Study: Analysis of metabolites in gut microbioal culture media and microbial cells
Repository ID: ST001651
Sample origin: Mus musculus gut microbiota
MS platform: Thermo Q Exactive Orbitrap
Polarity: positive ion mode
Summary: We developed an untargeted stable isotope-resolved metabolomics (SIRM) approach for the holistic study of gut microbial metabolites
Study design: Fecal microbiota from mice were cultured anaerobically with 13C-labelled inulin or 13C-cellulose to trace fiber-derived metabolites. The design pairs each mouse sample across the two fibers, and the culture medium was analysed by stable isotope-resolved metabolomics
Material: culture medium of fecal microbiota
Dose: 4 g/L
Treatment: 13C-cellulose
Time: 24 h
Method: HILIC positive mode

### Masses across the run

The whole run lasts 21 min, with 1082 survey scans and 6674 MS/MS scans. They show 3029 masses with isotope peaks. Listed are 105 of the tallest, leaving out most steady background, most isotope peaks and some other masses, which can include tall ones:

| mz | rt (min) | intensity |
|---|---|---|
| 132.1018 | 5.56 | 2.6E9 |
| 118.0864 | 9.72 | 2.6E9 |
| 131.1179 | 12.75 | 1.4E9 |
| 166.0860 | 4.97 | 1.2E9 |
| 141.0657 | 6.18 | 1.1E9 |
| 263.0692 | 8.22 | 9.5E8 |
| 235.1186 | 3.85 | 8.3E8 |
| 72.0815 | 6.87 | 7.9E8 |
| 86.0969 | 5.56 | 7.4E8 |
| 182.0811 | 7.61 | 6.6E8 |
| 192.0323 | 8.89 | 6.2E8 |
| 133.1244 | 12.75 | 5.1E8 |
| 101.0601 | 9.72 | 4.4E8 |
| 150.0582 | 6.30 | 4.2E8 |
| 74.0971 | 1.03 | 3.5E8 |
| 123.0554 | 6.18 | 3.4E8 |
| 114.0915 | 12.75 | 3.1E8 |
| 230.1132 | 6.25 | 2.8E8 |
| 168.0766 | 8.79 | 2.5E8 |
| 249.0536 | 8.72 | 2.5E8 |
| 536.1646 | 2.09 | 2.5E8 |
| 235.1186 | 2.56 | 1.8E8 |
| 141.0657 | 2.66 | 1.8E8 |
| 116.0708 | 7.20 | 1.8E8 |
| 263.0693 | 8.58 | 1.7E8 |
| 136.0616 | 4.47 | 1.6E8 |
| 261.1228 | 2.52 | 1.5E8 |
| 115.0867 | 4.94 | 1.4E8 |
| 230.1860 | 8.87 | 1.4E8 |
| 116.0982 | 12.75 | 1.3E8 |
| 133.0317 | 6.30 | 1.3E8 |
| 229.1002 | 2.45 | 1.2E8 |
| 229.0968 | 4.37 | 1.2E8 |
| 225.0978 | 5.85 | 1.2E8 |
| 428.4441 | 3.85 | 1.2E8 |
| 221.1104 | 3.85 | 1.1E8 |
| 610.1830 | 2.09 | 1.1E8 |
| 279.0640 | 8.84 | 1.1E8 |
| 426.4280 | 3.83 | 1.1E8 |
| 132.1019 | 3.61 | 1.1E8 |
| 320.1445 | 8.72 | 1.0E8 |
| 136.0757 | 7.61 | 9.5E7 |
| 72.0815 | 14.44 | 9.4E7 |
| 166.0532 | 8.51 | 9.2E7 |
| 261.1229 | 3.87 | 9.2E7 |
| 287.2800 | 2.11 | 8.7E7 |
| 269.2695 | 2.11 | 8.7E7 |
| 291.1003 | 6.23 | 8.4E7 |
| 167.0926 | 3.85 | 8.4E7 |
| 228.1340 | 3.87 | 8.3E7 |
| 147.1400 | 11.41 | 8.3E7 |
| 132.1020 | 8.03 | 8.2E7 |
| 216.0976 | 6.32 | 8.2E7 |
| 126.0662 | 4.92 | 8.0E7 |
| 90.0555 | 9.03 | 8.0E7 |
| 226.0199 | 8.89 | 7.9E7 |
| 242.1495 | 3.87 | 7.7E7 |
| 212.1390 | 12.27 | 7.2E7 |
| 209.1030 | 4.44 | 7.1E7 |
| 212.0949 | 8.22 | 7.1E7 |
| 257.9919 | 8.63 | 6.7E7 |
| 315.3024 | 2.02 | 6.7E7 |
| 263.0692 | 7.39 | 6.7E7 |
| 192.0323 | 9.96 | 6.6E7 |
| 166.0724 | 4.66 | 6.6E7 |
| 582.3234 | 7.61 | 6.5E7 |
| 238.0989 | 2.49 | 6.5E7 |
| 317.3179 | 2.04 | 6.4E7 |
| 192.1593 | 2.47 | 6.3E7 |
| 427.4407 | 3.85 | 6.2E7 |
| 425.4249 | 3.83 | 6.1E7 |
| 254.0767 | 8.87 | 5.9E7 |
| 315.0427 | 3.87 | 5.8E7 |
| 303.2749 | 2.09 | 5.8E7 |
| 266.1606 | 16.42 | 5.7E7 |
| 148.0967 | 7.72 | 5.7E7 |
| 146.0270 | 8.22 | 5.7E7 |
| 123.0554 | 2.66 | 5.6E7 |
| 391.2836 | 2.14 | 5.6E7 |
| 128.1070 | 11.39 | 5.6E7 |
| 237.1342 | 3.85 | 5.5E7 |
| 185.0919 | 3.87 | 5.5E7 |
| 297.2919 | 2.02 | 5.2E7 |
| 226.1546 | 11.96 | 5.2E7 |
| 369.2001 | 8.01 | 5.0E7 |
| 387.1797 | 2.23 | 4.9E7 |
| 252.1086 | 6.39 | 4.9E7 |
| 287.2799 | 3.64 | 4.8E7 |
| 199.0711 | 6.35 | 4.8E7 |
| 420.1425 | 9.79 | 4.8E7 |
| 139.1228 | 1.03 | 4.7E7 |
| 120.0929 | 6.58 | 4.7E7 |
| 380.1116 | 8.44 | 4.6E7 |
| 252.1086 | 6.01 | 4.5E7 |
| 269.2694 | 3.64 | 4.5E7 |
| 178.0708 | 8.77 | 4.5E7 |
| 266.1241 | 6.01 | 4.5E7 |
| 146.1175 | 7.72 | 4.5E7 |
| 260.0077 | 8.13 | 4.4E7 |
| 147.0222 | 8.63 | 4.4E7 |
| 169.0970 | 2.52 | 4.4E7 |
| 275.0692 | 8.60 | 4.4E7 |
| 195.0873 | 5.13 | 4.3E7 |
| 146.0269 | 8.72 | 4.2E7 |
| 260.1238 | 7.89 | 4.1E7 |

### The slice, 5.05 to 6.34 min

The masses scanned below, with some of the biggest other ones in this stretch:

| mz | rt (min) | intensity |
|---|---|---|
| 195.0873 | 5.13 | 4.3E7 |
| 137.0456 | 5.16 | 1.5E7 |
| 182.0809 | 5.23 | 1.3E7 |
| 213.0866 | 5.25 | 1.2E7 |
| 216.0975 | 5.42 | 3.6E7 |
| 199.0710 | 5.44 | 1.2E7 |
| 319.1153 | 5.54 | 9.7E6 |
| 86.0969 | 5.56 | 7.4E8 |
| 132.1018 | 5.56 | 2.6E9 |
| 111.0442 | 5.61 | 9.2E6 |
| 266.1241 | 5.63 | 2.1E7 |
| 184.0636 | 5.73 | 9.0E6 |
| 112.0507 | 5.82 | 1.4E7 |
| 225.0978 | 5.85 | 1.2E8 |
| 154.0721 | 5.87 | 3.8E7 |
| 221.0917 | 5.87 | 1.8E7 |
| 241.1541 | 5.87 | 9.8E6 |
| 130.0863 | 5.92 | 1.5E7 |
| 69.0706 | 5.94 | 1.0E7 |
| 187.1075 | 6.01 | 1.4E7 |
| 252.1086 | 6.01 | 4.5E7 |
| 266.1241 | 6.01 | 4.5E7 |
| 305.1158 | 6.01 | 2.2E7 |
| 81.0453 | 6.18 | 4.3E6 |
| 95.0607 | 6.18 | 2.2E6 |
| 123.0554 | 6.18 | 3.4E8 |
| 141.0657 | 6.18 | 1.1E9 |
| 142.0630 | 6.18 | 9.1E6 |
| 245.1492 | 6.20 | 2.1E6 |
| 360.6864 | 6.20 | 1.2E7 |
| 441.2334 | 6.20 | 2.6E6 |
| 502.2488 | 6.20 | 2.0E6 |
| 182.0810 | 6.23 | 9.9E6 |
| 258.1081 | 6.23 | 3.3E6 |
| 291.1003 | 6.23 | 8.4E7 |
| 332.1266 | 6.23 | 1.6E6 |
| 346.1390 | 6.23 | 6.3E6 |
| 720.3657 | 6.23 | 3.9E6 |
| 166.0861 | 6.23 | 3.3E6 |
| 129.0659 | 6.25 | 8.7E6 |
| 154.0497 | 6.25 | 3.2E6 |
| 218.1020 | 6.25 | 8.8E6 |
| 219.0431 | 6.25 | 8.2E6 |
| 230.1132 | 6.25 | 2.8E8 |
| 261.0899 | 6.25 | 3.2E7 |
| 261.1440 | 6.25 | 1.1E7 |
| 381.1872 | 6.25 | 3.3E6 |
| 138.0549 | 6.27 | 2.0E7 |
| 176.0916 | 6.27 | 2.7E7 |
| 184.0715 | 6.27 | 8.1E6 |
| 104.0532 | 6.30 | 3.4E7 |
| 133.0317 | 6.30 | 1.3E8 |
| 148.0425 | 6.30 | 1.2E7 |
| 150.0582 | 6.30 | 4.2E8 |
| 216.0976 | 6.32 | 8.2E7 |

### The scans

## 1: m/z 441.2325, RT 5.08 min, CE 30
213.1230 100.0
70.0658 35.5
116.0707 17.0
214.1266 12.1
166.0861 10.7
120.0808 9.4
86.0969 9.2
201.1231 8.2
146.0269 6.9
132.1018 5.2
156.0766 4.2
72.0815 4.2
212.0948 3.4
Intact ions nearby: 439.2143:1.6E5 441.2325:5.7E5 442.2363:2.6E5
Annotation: Likely formula C20H32N4O7 ([M+H]+, ion C20H33N4O7+). (p = 0.96)

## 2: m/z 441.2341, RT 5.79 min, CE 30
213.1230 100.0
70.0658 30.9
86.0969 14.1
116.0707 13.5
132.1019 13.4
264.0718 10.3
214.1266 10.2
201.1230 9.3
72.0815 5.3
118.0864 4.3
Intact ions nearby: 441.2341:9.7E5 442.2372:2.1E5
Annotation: Likely formula C20H32N4O7 ([M+H]+, ion C20H33N4O7+). (p = 0.87). Class: Polypeptides.
Ranked candidates for C20H32N4O7 [M+H]+:
0.04 CCC(C)C(NC(=O)C(N)CC(=O)O)C(=O)N1CCCC1C(=O)N1CCCC1C(=O)O (in silico)
0.03 CC(C)CC(N)C(=O)NC(CC(=O)O)C(=O)N1CCCC1C(=O)N1CCCC1C(=O)O (in silico)
0.03 CC(C)CC(NC(=O)C(N)CC(=O)O)C(=O)N1CCCC1C(=O)N1CCCC1C(=O)O (in silico)
0.90 other

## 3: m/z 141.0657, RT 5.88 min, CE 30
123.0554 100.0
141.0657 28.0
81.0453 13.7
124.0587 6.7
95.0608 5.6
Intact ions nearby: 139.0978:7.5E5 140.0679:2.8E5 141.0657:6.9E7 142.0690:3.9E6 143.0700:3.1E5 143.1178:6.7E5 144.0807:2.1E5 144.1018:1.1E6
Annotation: Mass differences fit H2O to 123.0554, C2H4O2 to 81.0453. Tentatively imidazole propionate, O=C(O)CCc1c[nH]cn1 (C6H8N2O2, [M+H]+). (p = 0.53).
Ranked candidates for C6H8N2O2 [M+H]+:
0.53 imidazole propionate, O=C(O)CCc1c[nH]cn1
0.05 2-(1,2-dihydropyrazin-2-yl)acetic acid, O=C(O)CC1C=NC=CN1
0.42 other

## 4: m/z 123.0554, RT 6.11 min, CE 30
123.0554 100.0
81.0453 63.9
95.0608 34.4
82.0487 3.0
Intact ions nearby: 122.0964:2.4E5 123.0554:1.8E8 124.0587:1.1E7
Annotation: This mass peaks at the same time as that of scan 3, and the two masses fit one molecule, C6H8N2O2, as [M+H]+ there and [M+H-H2O]+ here. So this ion is probably C6H7N2O+.

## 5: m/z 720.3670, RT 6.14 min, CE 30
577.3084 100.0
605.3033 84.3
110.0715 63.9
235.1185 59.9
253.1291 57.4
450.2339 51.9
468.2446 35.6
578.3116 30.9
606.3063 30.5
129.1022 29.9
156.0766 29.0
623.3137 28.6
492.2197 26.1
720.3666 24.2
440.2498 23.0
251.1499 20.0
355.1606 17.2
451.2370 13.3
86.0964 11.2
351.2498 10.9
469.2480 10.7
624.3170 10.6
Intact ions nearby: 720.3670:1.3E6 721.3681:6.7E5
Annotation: Likely formula C32H49N9O10 ([M+H]+, ion C32H50N9O10+). (p = 0.92) Class: Polypeptides.

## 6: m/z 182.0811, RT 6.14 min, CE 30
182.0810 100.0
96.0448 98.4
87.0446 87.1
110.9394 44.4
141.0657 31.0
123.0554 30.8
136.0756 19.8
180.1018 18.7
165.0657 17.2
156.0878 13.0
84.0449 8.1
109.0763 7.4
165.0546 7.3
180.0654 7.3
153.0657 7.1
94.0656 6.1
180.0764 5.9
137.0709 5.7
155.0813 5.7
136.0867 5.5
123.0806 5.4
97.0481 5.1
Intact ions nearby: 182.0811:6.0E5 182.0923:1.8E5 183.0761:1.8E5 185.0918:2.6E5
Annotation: Ion formula C9H12NO3+; adduct and structure open. (p = 0.99)

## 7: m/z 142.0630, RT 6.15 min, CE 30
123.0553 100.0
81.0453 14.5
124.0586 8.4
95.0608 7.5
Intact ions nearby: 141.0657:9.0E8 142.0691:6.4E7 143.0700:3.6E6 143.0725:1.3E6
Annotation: Tentative composition C8H9NNa+. Another ion of the same compound would help confirm this. Some main peaks are unassigned, so the spectrum may be mixed. The spectrum may be mixed.

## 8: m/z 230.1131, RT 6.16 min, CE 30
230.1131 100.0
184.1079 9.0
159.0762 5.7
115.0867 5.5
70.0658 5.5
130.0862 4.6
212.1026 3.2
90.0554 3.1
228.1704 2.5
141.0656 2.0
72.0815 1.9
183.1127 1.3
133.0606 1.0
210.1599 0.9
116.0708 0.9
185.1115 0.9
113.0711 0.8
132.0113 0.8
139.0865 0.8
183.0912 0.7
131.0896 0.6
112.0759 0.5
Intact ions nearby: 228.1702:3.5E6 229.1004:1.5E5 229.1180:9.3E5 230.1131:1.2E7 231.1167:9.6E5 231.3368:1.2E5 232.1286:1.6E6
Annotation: Ion formula C9H16N3O4+; adduct and structure open. (p = 0.99)

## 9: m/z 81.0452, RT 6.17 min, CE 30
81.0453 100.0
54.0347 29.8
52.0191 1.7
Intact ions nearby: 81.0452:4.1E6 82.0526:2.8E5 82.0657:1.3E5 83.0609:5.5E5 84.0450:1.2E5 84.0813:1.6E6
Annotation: This mass peaks at the same time as that of scan 3, whose fragments include this mass, so it may be a piece broken off in the ion source. Without that clue: Mass differences fit HCN to 54.0347. Likely formula C4H4N2 ([M+H]+, ion C4H5N2+). (p = 0.88).
Ranked candidates for C4H4N2 [M+H]+:
0.05 Pyrimidine, c1cncnc1
0.05 Pyrazine, c1cnccn1
0.05 Pyridazine, c1ccnnc1
0.85 other

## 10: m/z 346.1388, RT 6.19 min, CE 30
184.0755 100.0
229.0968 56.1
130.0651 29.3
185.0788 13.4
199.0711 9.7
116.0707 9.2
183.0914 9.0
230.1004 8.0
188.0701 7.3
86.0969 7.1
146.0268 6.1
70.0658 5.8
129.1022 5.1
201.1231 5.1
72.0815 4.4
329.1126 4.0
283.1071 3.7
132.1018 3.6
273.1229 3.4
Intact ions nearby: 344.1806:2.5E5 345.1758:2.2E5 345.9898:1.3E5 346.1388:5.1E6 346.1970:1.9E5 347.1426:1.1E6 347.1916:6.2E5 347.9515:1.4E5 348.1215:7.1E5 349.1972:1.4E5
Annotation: Formula only (level 4): C17H19N3O5, [M+H]+.

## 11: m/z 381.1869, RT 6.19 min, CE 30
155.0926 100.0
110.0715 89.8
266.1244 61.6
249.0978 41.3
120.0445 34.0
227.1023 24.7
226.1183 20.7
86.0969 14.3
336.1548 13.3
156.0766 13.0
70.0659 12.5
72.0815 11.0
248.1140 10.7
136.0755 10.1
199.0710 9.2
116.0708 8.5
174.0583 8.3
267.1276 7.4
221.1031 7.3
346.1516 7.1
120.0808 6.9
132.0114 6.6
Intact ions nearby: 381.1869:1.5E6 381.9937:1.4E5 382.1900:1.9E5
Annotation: Likely formula C16H24N6O5 ([M+H]+, ion C16H25N6O5+). (p = 0.96).
Ranked candidates for C16H24N6O5 [M+H]+:
0.43 NC(=O)CCC(NC(=O)C(N)Cc1cnc[nH]1)C(=O)N1CCCC1C(=O)O
0.57 other

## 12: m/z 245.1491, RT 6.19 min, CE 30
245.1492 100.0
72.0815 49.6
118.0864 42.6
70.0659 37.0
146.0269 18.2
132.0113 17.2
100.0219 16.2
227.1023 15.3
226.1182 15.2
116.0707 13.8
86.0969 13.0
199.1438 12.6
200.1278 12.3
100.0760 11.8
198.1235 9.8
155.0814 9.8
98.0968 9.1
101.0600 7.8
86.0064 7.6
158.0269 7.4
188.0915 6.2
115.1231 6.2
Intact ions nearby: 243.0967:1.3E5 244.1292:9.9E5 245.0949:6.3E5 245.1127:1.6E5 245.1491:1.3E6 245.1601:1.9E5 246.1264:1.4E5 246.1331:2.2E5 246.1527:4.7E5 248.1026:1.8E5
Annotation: Mass differences fit CH3NO to 200.1278, CH2O2 to 199.1438. By mass alone: 118.0864 C5H12NO2+, 116.0707 C5H10NO2+, 86.0969 C5H12N+, 72.0815 C4H10N+, 70.0659 C4H8N+. Commonly read as 86.0969 (leucine or isoleucine immonium), 70.0659 (proline immonium), though other structures fit.

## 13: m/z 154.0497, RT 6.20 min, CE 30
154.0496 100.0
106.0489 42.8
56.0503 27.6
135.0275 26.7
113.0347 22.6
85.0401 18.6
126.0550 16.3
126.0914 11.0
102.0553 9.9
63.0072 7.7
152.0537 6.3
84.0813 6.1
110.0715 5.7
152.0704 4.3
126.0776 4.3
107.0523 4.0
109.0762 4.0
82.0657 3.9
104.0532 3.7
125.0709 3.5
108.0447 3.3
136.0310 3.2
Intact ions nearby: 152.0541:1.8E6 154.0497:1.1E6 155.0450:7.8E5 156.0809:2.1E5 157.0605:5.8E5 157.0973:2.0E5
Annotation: Mass differences fit CO to 126.0550. Tentative composition C7H8NO3+.

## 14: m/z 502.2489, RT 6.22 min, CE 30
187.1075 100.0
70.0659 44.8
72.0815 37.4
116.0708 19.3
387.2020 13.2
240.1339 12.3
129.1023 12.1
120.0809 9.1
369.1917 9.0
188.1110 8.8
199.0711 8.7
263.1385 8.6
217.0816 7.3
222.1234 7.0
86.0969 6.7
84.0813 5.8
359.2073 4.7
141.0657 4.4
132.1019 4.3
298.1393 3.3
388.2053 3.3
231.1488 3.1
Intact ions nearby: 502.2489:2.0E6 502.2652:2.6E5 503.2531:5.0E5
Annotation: Tentative composition C21H36N5O9+. (p = 0.51)

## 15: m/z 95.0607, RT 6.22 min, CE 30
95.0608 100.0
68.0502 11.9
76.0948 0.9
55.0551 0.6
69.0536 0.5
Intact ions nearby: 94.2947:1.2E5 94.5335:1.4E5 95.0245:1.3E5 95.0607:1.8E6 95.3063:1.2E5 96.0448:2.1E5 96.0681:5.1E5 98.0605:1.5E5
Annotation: Mass differences fit HCN to 68.0502. Tentative composition C5H7N2+. Possibly formed in the source. (p = 0.89)

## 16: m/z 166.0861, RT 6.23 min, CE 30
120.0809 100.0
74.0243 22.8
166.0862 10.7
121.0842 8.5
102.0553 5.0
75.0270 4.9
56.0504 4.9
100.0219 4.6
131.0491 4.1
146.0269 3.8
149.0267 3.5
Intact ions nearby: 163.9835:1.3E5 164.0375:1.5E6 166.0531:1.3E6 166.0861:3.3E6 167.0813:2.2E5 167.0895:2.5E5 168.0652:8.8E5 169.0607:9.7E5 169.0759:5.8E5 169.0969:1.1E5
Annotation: Ion formula C9H12NO2+; adduct and structure open. (p = 1.00) Class: Carboxylic acids and derivatives.

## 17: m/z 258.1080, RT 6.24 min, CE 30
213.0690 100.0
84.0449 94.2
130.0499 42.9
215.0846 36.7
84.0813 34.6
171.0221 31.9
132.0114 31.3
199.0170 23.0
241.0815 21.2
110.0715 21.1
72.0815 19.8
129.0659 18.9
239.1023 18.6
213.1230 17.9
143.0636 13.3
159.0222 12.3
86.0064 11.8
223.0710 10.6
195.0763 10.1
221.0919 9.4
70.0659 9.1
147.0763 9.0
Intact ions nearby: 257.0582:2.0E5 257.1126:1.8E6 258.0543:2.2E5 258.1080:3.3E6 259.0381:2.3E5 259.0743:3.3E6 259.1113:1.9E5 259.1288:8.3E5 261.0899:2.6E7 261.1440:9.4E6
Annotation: Mass differences fit NH3 to 241.0815, H2O + NH3 to 223.0710, C5H7NO3 to 129.0659. By mass alone: 130.0499 C5H8NO3+, 129.0659 C5H9N2O2+, 84.0813 C5H10N+, 84.0449 C4H6NO+, 72.0815 C4H10N+. Commonly read as 84.0813 (lysine or pipecolate immonium), 84.0449 (glutamate or glutamine fragment), though other structures fit.

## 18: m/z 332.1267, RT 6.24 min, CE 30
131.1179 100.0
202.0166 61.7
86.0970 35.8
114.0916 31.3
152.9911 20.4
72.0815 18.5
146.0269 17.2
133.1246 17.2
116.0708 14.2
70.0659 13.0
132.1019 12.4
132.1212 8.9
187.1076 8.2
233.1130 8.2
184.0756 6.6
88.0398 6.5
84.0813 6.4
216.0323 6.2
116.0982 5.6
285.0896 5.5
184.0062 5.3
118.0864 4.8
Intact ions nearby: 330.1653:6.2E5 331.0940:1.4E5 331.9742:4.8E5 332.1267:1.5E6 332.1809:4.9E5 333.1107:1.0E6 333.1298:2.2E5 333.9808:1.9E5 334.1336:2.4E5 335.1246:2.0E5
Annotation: Tentative composition C13H22N3O5S+. Another ion of the same compound would help confirm this. (p = 0.77)

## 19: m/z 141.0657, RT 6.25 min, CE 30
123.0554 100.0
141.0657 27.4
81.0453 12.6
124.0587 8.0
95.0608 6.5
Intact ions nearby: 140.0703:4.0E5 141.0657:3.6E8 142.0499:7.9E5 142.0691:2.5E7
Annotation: Mass differences fit H2O to 123.0554, C2H4O2 to 81.0453. Tentatively imidazole propionate, O=C(O)CCc1c[nH]cn1 (C6H8N2O2, [M+H]+). (p = 0.53). Class: Azoles.
Ranked candidates for C6H8N2O2 [M+H]+:
0.53 imidazole propionate, O=C(O)CCc1c[nH]cn1
0.05 2-(1,2-dihydropyrazin-2-yl)acetic acid, O=C(O)CC1C=NC=CN1
0.42 other

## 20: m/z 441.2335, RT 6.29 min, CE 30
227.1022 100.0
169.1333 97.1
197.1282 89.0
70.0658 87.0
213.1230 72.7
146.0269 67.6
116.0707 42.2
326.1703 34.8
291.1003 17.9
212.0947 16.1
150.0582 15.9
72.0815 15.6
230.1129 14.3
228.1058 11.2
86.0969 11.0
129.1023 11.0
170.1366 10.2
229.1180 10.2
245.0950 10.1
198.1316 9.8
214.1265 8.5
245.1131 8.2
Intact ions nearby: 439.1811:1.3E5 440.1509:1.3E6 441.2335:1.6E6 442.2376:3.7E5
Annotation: Likely formula C20H32N4O7 ([M+H]+, ion C20H33N4O7+). (p = 0.97).
Ranked candidates for C20H32N4O7 [M+H]+:
0.11 CC(C)C(NC(=O)C1CCCN1)C(=O)NC(CCC(=O)O)C(=O)N1CCCC1C(=O)O (in silico)
0.89 other

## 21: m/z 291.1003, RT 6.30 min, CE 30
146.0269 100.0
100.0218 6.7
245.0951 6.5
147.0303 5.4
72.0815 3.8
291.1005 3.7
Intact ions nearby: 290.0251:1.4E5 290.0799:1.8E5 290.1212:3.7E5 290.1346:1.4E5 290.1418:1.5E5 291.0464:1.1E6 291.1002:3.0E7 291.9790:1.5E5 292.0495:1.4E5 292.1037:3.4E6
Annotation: Likely formula C11H18N2O5S ([M+H]+, ion C11H19N2O5S+). (p = 0.99).
Ranked candidates for C11H18N2O5S [M+H]+:
0.09 CC(C)C(NC(=O)C1CSCC(C(=O)O)N1)C(=O)O (in silico)
0.08 CC(C)C(NC(=O)C1(C)NC(C(=O)O)CS1)C(=O)O (in silico)
0.83 other

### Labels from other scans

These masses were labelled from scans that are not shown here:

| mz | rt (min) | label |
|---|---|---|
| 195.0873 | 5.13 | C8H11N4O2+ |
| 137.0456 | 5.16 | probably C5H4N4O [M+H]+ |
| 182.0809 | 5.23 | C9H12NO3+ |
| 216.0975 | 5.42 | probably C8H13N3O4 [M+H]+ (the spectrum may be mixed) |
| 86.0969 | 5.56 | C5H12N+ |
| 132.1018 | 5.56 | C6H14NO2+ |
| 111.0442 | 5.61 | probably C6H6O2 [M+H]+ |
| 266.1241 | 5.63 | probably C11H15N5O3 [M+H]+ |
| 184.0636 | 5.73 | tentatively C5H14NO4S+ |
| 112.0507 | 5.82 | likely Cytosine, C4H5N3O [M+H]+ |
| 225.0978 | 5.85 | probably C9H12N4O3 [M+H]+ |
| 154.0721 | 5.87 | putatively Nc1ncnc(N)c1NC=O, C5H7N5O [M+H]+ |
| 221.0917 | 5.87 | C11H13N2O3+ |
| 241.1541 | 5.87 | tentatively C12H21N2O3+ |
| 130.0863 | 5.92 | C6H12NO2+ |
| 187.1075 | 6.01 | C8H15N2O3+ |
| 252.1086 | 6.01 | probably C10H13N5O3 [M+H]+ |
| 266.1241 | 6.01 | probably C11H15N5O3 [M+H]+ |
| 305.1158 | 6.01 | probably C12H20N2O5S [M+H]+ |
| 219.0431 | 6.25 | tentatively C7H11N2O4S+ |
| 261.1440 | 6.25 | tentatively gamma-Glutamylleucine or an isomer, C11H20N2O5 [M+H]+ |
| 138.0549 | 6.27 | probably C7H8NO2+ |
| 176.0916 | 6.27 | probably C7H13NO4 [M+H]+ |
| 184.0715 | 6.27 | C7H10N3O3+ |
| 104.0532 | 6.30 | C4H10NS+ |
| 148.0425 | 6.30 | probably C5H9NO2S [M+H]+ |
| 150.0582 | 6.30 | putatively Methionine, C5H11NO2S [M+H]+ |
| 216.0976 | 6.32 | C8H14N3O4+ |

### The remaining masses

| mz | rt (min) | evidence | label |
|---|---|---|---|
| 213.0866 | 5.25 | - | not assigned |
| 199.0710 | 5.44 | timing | probably [M+H-NH3]+ of the molecule that gives 216.0975 (C8H13N3O4) |
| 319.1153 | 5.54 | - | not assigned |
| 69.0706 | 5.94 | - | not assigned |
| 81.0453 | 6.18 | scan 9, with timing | C4H5N2+, probably an in-source fragment of the molecule that gives 141.0657 (tentatively imidazole propionate) |
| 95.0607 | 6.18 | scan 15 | tentatively C5H7N2+ |
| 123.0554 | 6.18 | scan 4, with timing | probably [M+H-H2O]+ of the molecule that gives 141.0657 (tentatively imidazole propionate) |
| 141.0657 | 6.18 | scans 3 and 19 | tentatively imidazole propionate, C6H8N2O2 [M+H]+ |
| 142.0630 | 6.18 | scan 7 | tentatively C8H9NNa+ (the spectrum may be mixed) |
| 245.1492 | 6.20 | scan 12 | not assigned |
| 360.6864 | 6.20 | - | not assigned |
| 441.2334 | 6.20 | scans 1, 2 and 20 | probably C20H32N4O7 [M+H]+ |
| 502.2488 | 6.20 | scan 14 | tentatively C21H36N5O9+ |
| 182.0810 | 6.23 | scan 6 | C9H12NO3+ |
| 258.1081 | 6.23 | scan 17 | not assigned |
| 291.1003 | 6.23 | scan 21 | probably C11H18N2O5S [M+H]+ |
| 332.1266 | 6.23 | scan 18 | tentatively C13H22N3O5S+ |
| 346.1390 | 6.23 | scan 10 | probably C17H19N3O5 [M+H]+ |
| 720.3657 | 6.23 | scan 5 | probably C32H49N9O10 [M+H]+ |
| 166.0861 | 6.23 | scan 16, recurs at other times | C9H12NO2+ (perhaps background, or a peak's tail) |
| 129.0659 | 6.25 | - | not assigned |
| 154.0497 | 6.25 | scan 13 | tentatively C7H8NO3+ |
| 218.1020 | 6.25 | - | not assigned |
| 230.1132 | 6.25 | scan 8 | C9H16N3O4+ |
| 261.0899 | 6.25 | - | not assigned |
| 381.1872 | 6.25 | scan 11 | probably C16H24N6O5 [M+H]+ |
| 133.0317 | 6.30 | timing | probably [M+H-NH3]+ of the molecule that gives 150.0582 (putatively Methionine) |

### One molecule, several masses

- At 5.42 min, 2 masses probably come from one molecule, C8H13N3O4: 216.0975 [M+H]+ and 199.0710 [M+H-NH3]+.
- At 6.18 min, 3 masses probably come from one molecule, tentatively imidazole propionate (C6H8N2O2): 141.0657 [M+H]+, 123.0554 [M+H-H2O]+ and 81.0453 fragment.
- At 6.30 min, 2 masses probably come from one molecule, putatively Methionine (C5H11NO2S): 150.0582 [M+H]+ and 133.0317 [M+H-NH3]+.